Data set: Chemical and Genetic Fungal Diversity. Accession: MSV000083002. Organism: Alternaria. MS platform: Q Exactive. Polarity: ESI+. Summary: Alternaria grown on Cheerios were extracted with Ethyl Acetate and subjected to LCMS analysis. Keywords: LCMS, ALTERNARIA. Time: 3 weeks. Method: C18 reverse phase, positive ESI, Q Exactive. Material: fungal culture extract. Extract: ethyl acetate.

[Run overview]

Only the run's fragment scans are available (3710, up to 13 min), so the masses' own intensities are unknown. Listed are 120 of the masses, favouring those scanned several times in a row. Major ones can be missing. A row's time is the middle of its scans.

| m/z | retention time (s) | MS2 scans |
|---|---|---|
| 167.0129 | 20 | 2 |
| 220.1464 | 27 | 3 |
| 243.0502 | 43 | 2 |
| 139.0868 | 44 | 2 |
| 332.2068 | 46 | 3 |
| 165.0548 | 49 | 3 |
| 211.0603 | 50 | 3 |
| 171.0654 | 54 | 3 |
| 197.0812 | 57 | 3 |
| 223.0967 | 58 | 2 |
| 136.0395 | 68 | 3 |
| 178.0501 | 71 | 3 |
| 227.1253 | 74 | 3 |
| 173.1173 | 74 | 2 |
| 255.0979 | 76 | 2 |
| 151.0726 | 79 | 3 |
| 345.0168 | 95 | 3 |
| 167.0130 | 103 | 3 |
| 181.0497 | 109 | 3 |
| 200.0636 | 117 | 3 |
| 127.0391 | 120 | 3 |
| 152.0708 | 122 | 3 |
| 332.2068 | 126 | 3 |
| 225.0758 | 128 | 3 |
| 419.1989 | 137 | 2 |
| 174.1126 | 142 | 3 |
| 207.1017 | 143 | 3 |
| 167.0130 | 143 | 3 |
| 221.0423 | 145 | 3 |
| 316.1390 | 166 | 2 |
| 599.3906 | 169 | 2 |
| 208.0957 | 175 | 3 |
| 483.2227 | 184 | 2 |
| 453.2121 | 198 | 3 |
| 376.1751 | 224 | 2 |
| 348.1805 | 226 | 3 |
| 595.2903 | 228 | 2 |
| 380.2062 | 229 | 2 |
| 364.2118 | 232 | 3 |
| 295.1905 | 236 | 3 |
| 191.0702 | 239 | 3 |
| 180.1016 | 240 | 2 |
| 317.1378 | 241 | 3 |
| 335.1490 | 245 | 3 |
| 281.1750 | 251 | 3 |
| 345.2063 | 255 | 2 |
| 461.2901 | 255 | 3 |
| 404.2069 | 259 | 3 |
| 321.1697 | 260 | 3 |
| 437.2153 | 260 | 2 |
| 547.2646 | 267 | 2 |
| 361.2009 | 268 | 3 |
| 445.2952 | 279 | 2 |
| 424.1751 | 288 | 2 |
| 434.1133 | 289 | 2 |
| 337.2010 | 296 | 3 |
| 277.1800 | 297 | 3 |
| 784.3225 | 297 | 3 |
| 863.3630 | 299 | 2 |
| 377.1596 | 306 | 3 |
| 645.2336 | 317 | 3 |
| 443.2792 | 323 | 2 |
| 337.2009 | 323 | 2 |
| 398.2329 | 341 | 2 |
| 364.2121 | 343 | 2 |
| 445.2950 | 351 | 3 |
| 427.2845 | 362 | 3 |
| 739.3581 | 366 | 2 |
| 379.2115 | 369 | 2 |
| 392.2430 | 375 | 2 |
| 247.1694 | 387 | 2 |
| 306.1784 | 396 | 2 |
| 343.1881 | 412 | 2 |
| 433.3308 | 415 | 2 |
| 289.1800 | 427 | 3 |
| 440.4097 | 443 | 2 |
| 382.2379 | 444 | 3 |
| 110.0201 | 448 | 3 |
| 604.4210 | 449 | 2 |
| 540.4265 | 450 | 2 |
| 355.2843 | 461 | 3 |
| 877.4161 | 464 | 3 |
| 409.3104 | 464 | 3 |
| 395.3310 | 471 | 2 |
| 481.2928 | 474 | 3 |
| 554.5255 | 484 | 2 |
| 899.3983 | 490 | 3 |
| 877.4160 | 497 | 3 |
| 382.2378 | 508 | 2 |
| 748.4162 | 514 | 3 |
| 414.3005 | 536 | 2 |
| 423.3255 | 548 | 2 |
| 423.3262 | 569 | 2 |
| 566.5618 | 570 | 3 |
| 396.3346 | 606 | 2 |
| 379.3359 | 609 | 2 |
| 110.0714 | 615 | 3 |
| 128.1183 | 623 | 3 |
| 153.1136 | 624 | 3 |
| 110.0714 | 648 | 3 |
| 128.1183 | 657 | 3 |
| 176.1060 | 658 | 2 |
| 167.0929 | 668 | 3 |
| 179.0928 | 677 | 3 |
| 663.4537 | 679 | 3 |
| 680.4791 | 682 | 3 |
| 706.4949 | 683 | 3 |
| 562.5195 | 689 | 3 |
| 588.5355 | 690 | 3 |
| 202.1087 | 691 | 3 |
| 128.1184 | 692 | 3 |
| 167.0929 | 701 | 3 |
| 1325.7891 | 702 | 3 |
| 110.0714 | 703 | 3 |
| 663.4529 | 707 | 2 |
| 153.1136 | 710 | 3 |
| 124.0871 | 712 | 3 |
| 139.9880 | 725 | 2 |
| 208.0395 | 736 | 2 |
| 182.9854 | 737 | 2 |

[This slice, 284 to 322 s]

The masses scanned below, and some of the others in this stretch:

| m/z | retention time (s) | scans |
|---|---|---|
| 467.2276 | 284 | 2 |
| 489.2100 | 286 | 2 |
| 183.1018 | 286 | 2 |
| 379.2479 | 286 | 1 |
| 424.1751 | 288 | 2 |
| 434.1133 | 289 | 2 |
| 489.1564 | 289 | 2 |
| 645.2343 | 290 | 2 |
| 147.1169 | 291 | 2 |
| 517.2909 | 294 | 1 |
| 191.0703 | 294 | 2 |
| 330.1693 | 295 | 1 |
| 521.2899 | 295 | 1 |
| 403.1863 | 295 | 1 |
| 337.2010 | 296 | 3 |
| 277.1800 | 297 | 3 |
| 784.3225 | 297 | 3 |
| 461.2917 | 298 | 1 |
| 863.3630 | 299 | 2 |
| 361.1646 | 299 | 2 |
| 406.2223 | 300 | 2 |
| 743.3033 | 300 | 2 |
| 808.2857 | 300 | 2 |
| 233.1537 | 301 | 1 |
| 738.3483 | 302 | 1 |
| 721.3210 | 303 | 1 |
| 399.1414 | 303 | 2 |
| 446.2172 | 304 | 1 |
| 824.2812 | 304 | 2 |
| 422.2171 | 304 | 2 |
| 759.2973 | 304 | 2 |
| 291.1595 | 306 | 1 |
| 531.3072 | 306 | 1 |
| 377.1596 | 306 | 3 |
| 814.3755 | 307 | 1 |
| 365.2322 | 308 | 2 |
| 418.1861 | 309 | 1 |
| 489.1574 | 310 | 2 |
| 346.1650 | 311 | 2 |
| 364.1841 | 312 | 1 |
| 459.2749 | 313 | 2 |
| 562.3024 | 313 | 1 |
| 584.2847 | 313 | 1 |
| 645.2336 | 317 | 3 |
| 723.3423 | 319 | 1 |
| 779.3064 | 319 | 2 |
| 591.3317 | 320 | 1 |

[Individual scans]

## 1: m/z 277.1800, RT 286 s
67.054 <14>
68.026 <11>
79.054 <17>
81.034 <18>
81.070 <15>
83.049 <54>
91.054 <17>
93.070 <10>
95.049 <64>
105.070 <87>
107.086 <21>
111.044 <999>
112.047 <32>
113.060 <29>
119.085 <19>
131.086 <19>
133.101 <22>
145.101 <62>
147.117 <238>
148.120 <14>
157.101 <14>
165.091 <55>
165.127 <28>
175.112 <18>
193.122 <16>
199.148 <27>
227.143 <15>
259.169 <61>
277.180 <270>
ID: Composition C17H25O3+; not identified further.
Annotated peaks:
m/z 277.180 C17H25O3+ (precursor)
m/z 259.169 C17H23O2+ (H2O lost)
m/z 165.091 C10H13O2+
m/z 147.117 C11H15+
m/z 145.101 C11H13+
m/z 111.044 C6H7O2+
m/z 105.070 C8H9+
m/z 95.049 C6H7O+
m/z 83.049 C5H7O+

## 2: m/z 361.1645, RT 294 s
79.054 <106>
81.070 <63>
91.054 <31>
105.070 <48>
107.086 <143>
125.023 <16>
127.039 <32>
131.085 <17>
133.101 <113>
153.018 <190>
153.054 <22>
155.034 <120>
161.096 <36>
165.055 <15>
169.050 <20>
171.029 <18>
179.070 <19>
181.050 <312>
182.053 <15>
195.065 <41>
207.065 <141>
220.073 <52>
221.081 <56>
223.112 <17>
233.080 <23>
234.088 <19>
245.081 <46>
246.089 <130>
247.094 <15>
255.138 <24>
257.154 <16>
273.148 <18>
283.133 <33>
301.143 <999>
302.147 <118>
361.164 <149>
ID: Composition C20H25O6+; not identified further.
Annotated peaks:
m/z 361.164 C20H25O6+ (precursor)
m/z 301.143 C18H21O4+ (C2H4O2 lost)
m/z 246.089 C14H14O4+•
m/z 245.081 C14H13O4+
m/z 221.081 C12H13O4+
m/z 207.065 C11H11O4+
m/z 195.065 C10H11O4+
m/z 181.050 C9H9O4+
m/z 155.034 C7H7O4+
m/z 153.018 C7H5O4+
m/z 133.101 C10H13+
m/z 107.086 C8H11+
m/z 105.070 C8H9+
m/z 81.070 C6H9+
m/z 79.054 C6H7+

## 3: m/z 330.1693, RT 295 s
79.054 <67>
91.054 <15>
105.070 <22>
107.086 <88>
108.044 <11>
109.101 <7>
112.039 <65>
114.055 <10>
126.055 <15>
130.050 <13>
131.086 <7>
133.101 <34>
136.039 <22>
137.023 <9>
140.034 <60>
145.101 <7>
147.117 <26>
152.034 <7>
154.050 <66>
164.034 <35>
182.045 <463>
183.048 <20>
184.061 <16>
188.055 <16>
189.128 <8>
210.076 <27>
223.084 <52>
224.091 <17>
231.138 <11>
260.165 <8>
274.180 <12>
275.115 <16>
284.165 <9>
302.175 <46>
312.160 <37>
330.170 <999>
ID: Likely formula C19H23NO4 ([M+H]+, ion C19H24NO4+).
Annotated peaks:
m/z 330.170 C19H24NO4+ (precursor)
m/z 312.160 C19H22NO3+ (H2O lost)
m/z 302.175 C18H24NO3+ (CO lost)
m/z 223.084 C11H13NO4+•
m/z 210.076 C10H12NO4+
m/z 182.045 C8H8NO4+
m/z 164.034 C8H6NO3+
m/z 154.050 C7H8NO3+
m/z 147.117 C11H15+
m/z 140.034 C6H6NO3+
m/z 136.039 C7H6NO2+
m/z 133.101 C10H13+
m/z 112.039 C5H6NO2+
m/z 107.086 C8H11+
m/z 105.070 C8H9+
m/z 79.054 C6H7+

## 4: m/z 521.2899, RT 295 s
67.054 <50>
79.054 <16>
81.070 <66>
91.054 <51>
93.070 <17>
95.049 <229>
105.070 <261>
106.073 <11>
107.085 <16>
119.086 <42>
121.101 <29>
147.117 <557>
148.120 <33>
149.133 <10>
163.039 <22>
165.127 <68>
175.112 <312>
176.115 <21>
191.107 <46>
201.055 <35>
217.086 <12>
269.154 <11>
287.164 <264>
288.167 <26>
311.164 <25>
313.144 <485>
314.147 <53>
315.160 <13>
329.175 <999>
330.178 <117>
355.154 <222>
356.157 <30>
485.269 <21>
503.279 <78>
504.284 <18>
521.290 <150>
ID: Tentative composition C32H41O6+.
Annotated peaks:
m/z 521.290 C32H41O6+ (precursor)
m/z 503.279 C32H39O5+ (H2O lost)
m/z 355.154 C21H23O5+
m/z 329.175 C20H25O4+
m/z 313.144 C19H21O4+
m/z 287.164 C18H23O3+
m/z 191.107 C12H15O2+
m/z 175.112 C12H15O+
m/z 165.127 C11H17O+
m/z 147.117 C11H15+
m/z 119.086 C9H11+
m/z 105.070 C8H9+
m/z 95.049 C6H7O+
m/z 91.054 C7H7+
m/z 81.070 C6H9+
m/z 67.054 C5H7+

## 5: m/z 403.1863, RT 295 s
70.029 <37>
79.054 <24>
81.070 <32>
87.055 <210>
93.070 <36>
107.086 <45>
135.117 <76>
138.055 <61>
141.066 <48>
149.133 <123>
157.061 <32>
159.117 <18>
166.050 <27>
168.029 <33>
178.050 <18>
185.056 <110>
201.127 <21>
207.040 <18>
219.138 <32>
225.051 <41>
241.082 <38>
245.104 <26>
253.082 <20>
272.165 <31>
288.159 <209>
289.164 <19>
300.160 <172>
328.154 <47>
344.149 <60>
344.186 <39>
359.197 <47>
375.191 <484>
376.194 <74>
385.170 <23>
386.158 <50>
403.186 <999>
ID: Likely formula C21H26N2O6 ([M+H]+, ion C21H27N2O6+).
Annotated peaks:
m/z 403.186 C21H27N2O6+ (precursor)
m/z 375.191 C20H27N2O5+ (CO lost)
m/z 359.197 C20H27N2O4+ (CO2 lost)
m/z 344.186 C20H26NO4+ (CHNO2 lost)
m/z 344.149 C19H22NO5+ (C2H5NO lost)
m/z 328.154 C19H22NO4+ (C2H5NO2 lost)
m/z 300.160 C18H22NO3+
m/z 288.159 C17H22NO3+
m/z 272.165 C17H22NO2+
m/z 253.082 C11H13N2O5+
m/z 241.082 C10H13N2O5+
m/z 225.051 C9H9N2O5+
m/z 219.138 C14H19O2+
m/z 201.127 C14H17O+
m/z 185.056 C7H9N2O4+
m/z 168.029 C7H6NO4+
m/z 166.050 C8H8NO3+
m/z 157.061 C6H9N2O3+
m/z 149.133 C11H17+
m/z 141.066 C6H9N2O2+
m/z 138.055 C7H8NO2+
m/z 135.117 C10H15+
m/z 107.086 C8H11+
m/z 93.070 C7H9+
m/z 87.055 C3H7N2O+
m/z 81.070 C6H9+
m/z 79.054 C6H7+
m/z 70.029 C3H4NO+

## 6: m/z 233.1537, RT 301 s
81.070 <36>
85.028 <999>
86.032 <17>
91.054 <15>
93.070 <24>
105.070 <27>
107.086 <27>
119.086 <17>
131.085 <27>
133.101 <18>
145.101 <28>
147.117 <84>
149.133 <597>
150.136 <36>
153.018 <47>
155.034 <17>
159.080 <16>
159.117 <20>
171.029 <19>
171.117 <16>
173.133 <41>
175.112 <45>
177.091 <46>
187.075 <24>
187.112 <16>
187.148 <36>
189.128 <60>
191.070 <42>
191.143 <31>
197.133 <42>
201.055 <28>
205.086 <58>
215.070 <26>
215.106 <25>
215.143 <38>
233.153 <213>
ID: Composition C15H21O2+; not identified further.
Annotated peaks:
m/z 233.153 C15H21O2+ (precursor)
m/z 197.133 C15H17+ (2 H2O lost)
m/z 189.128 C13H17O+ (C2H4O lost)
m/z 177.091 C11H13O2+ (C4H8 lost)
m/z 175.112 C12H15O+ (C3H6O lost)
m/z 173.133 C13H17+ (C2H4O2 lost)
m/z 149.133 C11H17+ (C4H4O2 lost)
m/z 147.117 C11H15+ (C4H6O2 lost)
m/z 85.028 C4H5O2+

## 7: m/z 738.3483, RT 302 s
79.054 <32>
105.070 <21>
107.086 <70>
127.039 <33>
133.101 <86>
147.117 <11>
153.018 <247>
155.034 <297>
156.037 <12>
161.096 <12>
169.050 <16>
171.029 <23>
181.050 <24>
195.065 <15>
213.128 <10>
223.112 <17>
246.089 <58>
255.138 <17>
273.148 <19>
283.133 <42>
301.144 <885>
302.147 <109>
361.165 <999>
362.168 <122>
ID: Likely formula C20H24O6 ([2M+NH4]+, ion C40H52NO12+). This ion alone may not settle the call.
Annotated peaks:
m/z 361.165 C20H25O6+
m/z 301.144 C18H21O4+
m/z 283.133 C18H19O3+
m/z 155.034 C7H7O4+
m/z 153.018 C7H5O4+
m/z 133.101 C10H13+
m/z 107.086 C8H11+

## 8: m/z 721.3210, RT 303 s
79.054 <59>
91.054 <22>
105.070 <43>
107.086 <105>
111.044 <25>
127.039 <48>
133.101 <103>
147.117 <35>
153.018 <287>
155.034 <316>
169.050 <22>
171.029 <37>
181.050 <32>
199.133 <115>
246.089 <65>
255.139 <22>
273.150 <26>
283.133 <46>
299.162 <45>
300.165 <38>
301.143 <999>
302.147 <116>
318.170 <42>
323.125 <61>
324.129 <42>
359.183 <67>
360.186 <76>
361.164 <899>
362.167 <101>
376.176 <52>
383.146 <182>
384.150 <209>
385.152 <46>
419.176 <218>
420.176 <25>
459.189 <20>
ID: Elutes with scan 7, and together they fit one molecule, C20H24O6, as [2M+NH4]+ there and [2M+H]+ here. Without that clue: The ion at 361.164 would be the monomer if this is a proton-bound dimer. Small ions: 155.034 C7H7O4+, 133.101 C10H13+, 107.086 C8H11+, 79.054 C6H7+.

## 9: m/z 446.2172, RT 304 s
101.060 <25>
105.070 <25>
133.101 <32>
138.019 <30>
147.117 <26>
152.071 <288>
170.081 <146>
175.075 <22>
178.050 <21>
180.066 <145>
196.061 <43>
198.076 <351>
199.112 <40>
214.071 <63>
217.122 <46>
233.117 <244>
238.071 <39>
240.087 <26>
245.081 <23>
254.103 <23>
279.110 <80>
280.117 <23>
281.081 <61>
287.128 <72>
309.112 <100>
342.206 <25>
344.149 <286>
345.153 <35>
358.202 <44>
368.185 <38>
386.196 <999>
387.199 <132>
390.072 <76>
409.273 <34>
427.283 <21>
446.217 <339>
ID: Composition C24H32NO7+; not identified further.
Annotated peaks:
m/z 446.217 C24H32NO7+ (precursor)
m/z 386.196 C22H28NO5+ (C2H4O2 lost)
m/z 358.202 C21H28NO4+ (C3H4O3 lost)
m/z 344.149 C19H22NO5+
m/z 287.128 C17H19O4+
m/z 233.117 C14H17O3+
m/z 217.122 C14H17O2+
m/z 214.071 C9H12NO5+
m/z 198.076 C9H12NO4+
m/z 196.061 C9H10NO4+
m/z 180.066 C9H10NO3+
m/z 170.081 C8H12NO3+
m/z 152.071 C8H10NO2+

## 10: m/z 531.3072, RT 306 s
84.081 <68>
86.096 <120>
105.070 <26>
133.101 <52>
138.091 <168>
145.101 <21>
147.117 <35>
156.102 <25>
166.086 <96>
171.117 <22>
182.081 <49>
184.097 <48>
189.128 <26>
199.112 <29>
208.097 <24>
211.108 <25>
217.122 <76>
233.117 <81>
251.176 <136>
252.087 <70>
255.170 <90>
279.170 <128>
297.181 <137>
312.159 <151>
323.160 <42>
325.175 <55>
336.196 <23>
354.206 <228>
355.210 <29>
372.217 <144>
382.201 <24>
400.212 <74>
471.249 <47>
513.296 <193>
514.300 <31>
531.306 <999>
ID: Likely formula C29H42N2O7 ([M+H]+, ion C29H43N2O7+).
Annotated peaks:
m/z 531.306 C29H43N2O7+ (precursor)
m/z 513.296 C29H41N2O6+ (H2O lost)
m/z 471.249 C26H35N2O6+ (C3H8O lost)
m/z 400.212 C23H30NO5+
m/z 382.201 C23H28NO4+
m/z 372.217 C22H30NO4+
m/z 354.206 C22H28NO3+
m/z 336.196 C22H26NO2+
m/z 325.175 C16H25N2O5+
m/z 323.160 C16H23N2O5+
m/z 312.159 C19H22NO3+
m/z 297.181 C15H25N2O4+
m/z 279.170 C15H23N2O3+
m/z 255.170 C13H23N2O3+
m/z 252.087 C12H14NO5+
m/z 251.176 C14H23N2O2+
m/z 233.117 C14H17O3+
m/z 217.122 C14H17O2+
m/z 211.108 C10H15N2O3+
m/z 208.097 C11H14NO3+
m/z 199.112 C14H15O+
m/z 189.128 C13H17O+
m/z 184.097 C9H14NO3+
m/z 182.081 C9H12NO3+
m/z 171.117 C13H15+
m/z 166.086 C9H12NO2+
m/z 156.102 C8H14NO2+
m/z 147.117 C11H15+
m/z 145.101 C11H13+
m/z 138.091 C8H12NO+
m/z 133.101 C10H13+
m/z 105.070 C8H9+
m/z 86.096 C5H12N+
m/z 84.081 C5H10N+

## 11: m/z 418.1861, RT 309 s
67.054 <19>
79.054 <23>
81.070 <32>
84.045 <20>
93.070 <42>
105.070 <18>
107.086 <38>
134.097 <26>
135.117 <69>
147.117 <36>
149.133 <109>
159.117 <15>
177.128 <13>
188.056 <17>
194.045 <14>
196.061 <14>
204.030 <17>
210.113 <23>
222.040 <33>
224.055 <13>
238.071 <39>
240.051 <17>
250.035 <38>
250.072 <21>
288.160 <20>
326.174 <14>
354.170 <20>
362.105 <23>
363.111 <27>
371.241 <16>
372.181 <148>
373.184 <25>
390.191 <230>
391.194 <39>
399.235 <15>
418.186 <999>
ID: Composition C22H28NO7+; not identified further.
Annotated peaks:
m/z 418.186 C22H28NO7+ (precursor)
m/z 390.191 C21H28NO6+ (CO lost)
m/z 372.181 C21H26NO5+ (CH2O2 lost)
m/z 354.170 C21H24NO4+ (CH2O2 + H2O lost)
m/z 326.174 C20H24NO3+ (C2H4O4 lost)
m/z 288.160 C17H22NO3+
m/z 250.072 C12H12NO5+
m/z 250.035 C11H8NO6+
m/z 240.051 C10H10NO6+
m/z 238.071 C11H12NO5+
m/z 224.055 C10H10NO5+
m/z 222.040 C10H8NO5+
m/z 210.113 C11H16NO3+
m/z 204.030 C10H6NO4+
m/z 196.061 C9H10NO4+
m/z 194.045 C9H8NO4+
m/z 188.056 C7H10NO5+
m/z 177.128 C12H17O+
m/z 159.117 C12H15+
m/z 149.133 C11H17+
m/z 147.117 C11H15+
m/z 135.117 C10H15+
m/z 134.097 C9H12N+
m/z 107.086 C8H11+
m/z 105.070 C8H9+
m/z 93.070 C7H9+
m/z 84.045 C4H6NO+
m/z 81.070 C6H9+
m/z 79.054 C6H7+
m/z 67.054 C5H7+

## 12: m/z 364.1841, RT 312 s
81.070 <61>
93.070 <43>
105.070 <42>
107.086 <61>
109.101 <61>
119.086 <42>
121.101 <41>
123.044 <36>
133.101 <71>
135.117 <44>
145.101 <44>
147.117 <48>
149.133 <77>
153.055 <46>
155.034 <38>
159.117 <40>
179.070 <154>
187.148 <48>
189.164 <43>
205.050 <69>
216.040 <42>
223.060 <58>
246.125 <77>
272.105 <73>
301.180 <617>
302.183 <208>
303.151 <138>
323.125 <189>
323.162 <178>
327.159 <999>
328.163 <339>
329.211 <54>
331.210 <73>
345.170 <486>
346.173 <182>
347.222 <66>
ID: Likely formula C20H26O6 ([M+H]+, ion C20H27O6+). What was isolated is the M+1 isotope of that ion.

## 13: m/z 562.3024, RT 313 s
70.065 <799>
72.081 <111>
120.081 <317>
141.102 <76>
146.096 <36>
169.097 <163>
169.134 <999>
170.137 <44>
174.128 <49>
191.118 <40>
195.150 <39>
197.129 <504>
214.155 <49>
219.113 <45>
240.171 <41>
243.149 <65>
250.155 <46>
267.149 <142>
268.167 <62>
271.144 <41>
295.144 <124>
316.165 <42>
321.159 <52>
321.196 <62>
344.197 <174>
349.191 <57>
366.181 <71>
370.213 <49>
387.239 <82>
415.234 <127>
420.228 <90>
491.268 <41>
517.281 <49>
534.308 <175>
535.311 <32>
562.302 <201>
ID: Likely formula C31H39N5O5 ([M+H]+, ion C31H40N5O5+). Likely class: Carboxylic acids and derivatives.
Possible structures for C31H39N5O5 [M+H]+ (probability):
CC1NC(=O)C(Cc2ccccc2)NC(=O)C(Cc2ccccc2)NC(=O)C(C(C)C)NC(=O)C2CCCN2C1=O (in silico): 0.14
something else: 0.86
Annotated peaks:
m/z 562.302 C31H40N5O5+ (precursor)
m/z 534.308 C30H40N5O4+ (CO lost)
m/z 517.281 C30H37N4O4+ (CH3NO lost)
m/z 420.228 C25H30N3O3+
m/z 415.234 C22H31N4O4+
m/z 387.239 C21H31N4O3+
m/z 370.213 C21H28N3O3+
m/z 366.181 C21H24N3O3+
m/z 349.191 C22H25N2O2+
m/z 344.197 C19H26N3O3+
m/z 321.196 C21H25N2O+
m/z 321.159 C20H21N2O2+
m/z 316.165 C17H22N3O3+
m/z 295.144 C18H19N2O2+
m/z 271.144 C16H19N2O2+
m/z 267.149 C17H19N2O+
m/z 250.155 C13H20N3O2+
m/z 243.149 C15H19N2O+
m/z 240.171 C12H22N3O2+
m/z 219.113 C12H15N2O2+
m/z 214.155 C10H20N3O2+
m/z 197.129 C10H17N2O2+
m/z 191.118 C11H15N2O+
m/z 174.128 C12H16N+
m/z 169.134 C9H17N2O+
m/z 169.097 C8H13N2O2+
m/z 141.102 C7H13N2O+
m/z 120.081 C8H10N+
m/z 72.081 C4H10N+
m/z 70.065 C4H8N+

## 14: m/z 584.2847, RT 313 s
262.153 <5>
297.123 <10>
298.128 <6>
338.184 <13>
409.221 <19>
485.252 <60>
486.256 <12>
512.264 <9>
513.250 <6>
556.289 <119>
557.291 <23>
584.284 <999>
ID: Appears at about the same time as scan 13, and together they fit one molecule, C31H39N5O5, as [M+H]+ there and [M+Na]+ here. So this ion is probably C31H39N5NaO5+.
Annotated peaks:
m/z 584.284 C31H39N5NaO5+ (precursor)
m/z 556.289 C30H39N5NaO4+ (CO lost)
m/z 513.250 C30H33N4O4+
m/z 512.264 C28H35N5NaO3+ (C3H4O2 lost)
m/z 485.252 C27H34N4NaO3+ (C4H5NO2 lost)
m/z 409.221 C21H30N4NaO3+
m/z 338.184 C18H25N3NaO2+
m/z 298.128 C13H17N5NaO2+
m/z 297.123 C17H17N2O3+
m/z 262.153 C12H21N3NaO2+

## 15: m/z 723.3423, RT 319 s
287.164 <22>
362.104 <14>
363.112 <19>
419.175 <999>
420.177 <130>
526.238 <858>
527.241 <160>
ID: Candidate ion formulas, none certain: C38H51N4O8S+, score 0.13.

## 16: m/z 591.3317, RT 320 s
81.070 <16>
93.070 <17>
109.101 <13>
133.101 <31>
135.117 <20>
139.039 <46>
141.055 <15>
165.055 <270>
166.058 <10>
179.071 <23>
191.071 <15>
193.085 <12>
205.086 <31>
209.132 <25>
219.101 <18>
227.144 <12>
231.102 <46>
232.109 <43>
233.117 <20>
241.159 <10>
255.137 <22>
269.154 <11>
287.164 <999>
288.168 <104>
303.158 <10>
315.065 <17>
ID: Candidate ion formulas, none certain: C36H47O7+, score 0.85. If C36H47O7+: fragments: 287.164 C18H23O3+, 231.102 C14H15O3+, 165.055 C9H9O3+, 139.039 C7H7O3+.

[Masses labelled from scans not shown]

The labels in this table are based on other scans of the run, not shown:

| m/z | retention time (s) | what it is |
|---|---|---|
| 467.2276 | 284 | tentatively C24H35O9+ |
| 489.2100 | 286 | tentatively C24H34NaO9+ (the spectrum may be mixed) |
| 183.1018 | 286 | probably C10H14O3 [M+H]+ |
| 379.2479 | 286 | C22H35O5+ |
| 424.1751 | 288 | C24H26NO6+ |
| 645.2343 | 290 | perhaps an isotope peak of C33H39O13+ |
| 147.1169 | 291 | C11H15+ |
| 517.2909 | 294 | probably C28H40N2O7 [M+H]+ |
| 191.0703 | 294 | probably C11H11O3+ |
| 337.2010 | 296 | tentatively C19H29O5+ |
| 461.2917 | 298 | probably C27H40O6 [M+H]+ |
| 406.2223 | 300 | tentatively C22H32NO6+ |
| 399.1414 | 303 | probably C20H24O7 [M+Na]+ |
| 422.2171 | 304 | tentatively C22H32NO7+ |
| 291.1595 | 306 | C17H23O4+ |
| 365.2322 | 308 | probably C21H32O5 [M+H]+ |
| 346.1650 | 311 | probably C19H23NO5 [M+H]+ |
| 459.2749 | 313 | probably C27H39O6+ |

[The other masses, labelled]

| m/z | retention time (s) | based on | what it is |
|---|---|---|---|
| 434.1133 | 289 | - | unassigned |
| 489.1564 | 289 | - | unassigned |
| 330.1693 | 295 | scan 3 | probably C19H23NO4 [M+H]+ |
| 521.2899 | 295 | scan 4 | tentatively C32H41O6+ |
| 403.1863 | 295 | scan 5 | probably C21H26N2O6 [M+H]+ |
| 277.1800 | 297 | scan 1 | C17H25O3+ |
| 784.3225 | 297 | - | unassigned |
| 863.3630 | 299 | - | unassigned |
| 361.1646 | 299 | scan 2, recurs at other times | C20H25O6+ (perhaps background, or a peak's tail) |
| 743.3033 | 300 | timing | probably [2M+Na]+ of the molecule that gives 738.3483 (C20H24O6) |
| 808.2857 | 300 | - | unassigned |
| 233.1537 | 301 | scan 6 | C15H21O2+ |
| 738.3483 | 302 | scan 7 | probably C20H24O6 [2M+NH4]+ |
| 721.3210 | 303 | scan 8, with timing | probably [2M+H]+ of the molecule that gives 738.3483 (C20H24O6) |
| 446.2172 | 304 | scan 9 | C24H32NO7+ |
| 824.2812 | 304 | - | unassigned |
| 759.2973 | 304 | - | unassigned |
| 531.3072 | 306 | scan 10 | probably C29H42N2O7 [M+H]+ |
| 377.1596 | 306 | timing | probably [M+H]+ of the molecule that gives 399.1414 (C20H24O7) |
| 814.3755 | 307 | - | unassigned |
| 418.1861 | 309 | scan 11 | C22H28NO7+ |
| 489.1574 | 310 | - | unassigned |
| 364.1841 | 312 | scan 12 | perhaps an isotope peak of C20H27O6+ |
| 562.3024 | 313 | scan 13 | probably C31H39N5O5 [M+H]+ |
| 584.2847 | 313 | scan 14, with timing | probably [M+Na]+ of the molecule that gives 562.3024 (C31H39N5O5) |
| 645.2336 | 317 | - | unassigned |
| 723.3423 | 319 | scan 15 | unassigned |
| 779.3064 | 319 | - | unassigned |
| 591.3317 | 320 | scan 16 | unassigned |

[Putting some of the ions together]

- At 302 s, 3 masses probably come from one molecule, C20H24O6: 738.3483 [2M+NH4]+, 721.3210 [2M+H]+ and 743.3033 [2M+Na]+.
- At 303 s, 2 masses probably come from one molecule, C20H24O7: 399.1414 [M+Na]+ and 377.1596 [M+H]+.
- At 313 s, 2 masses probably come from one molecule, C31H39N5O5: 562.3024 [M+H]+ and 584.2847 [M+Na]+.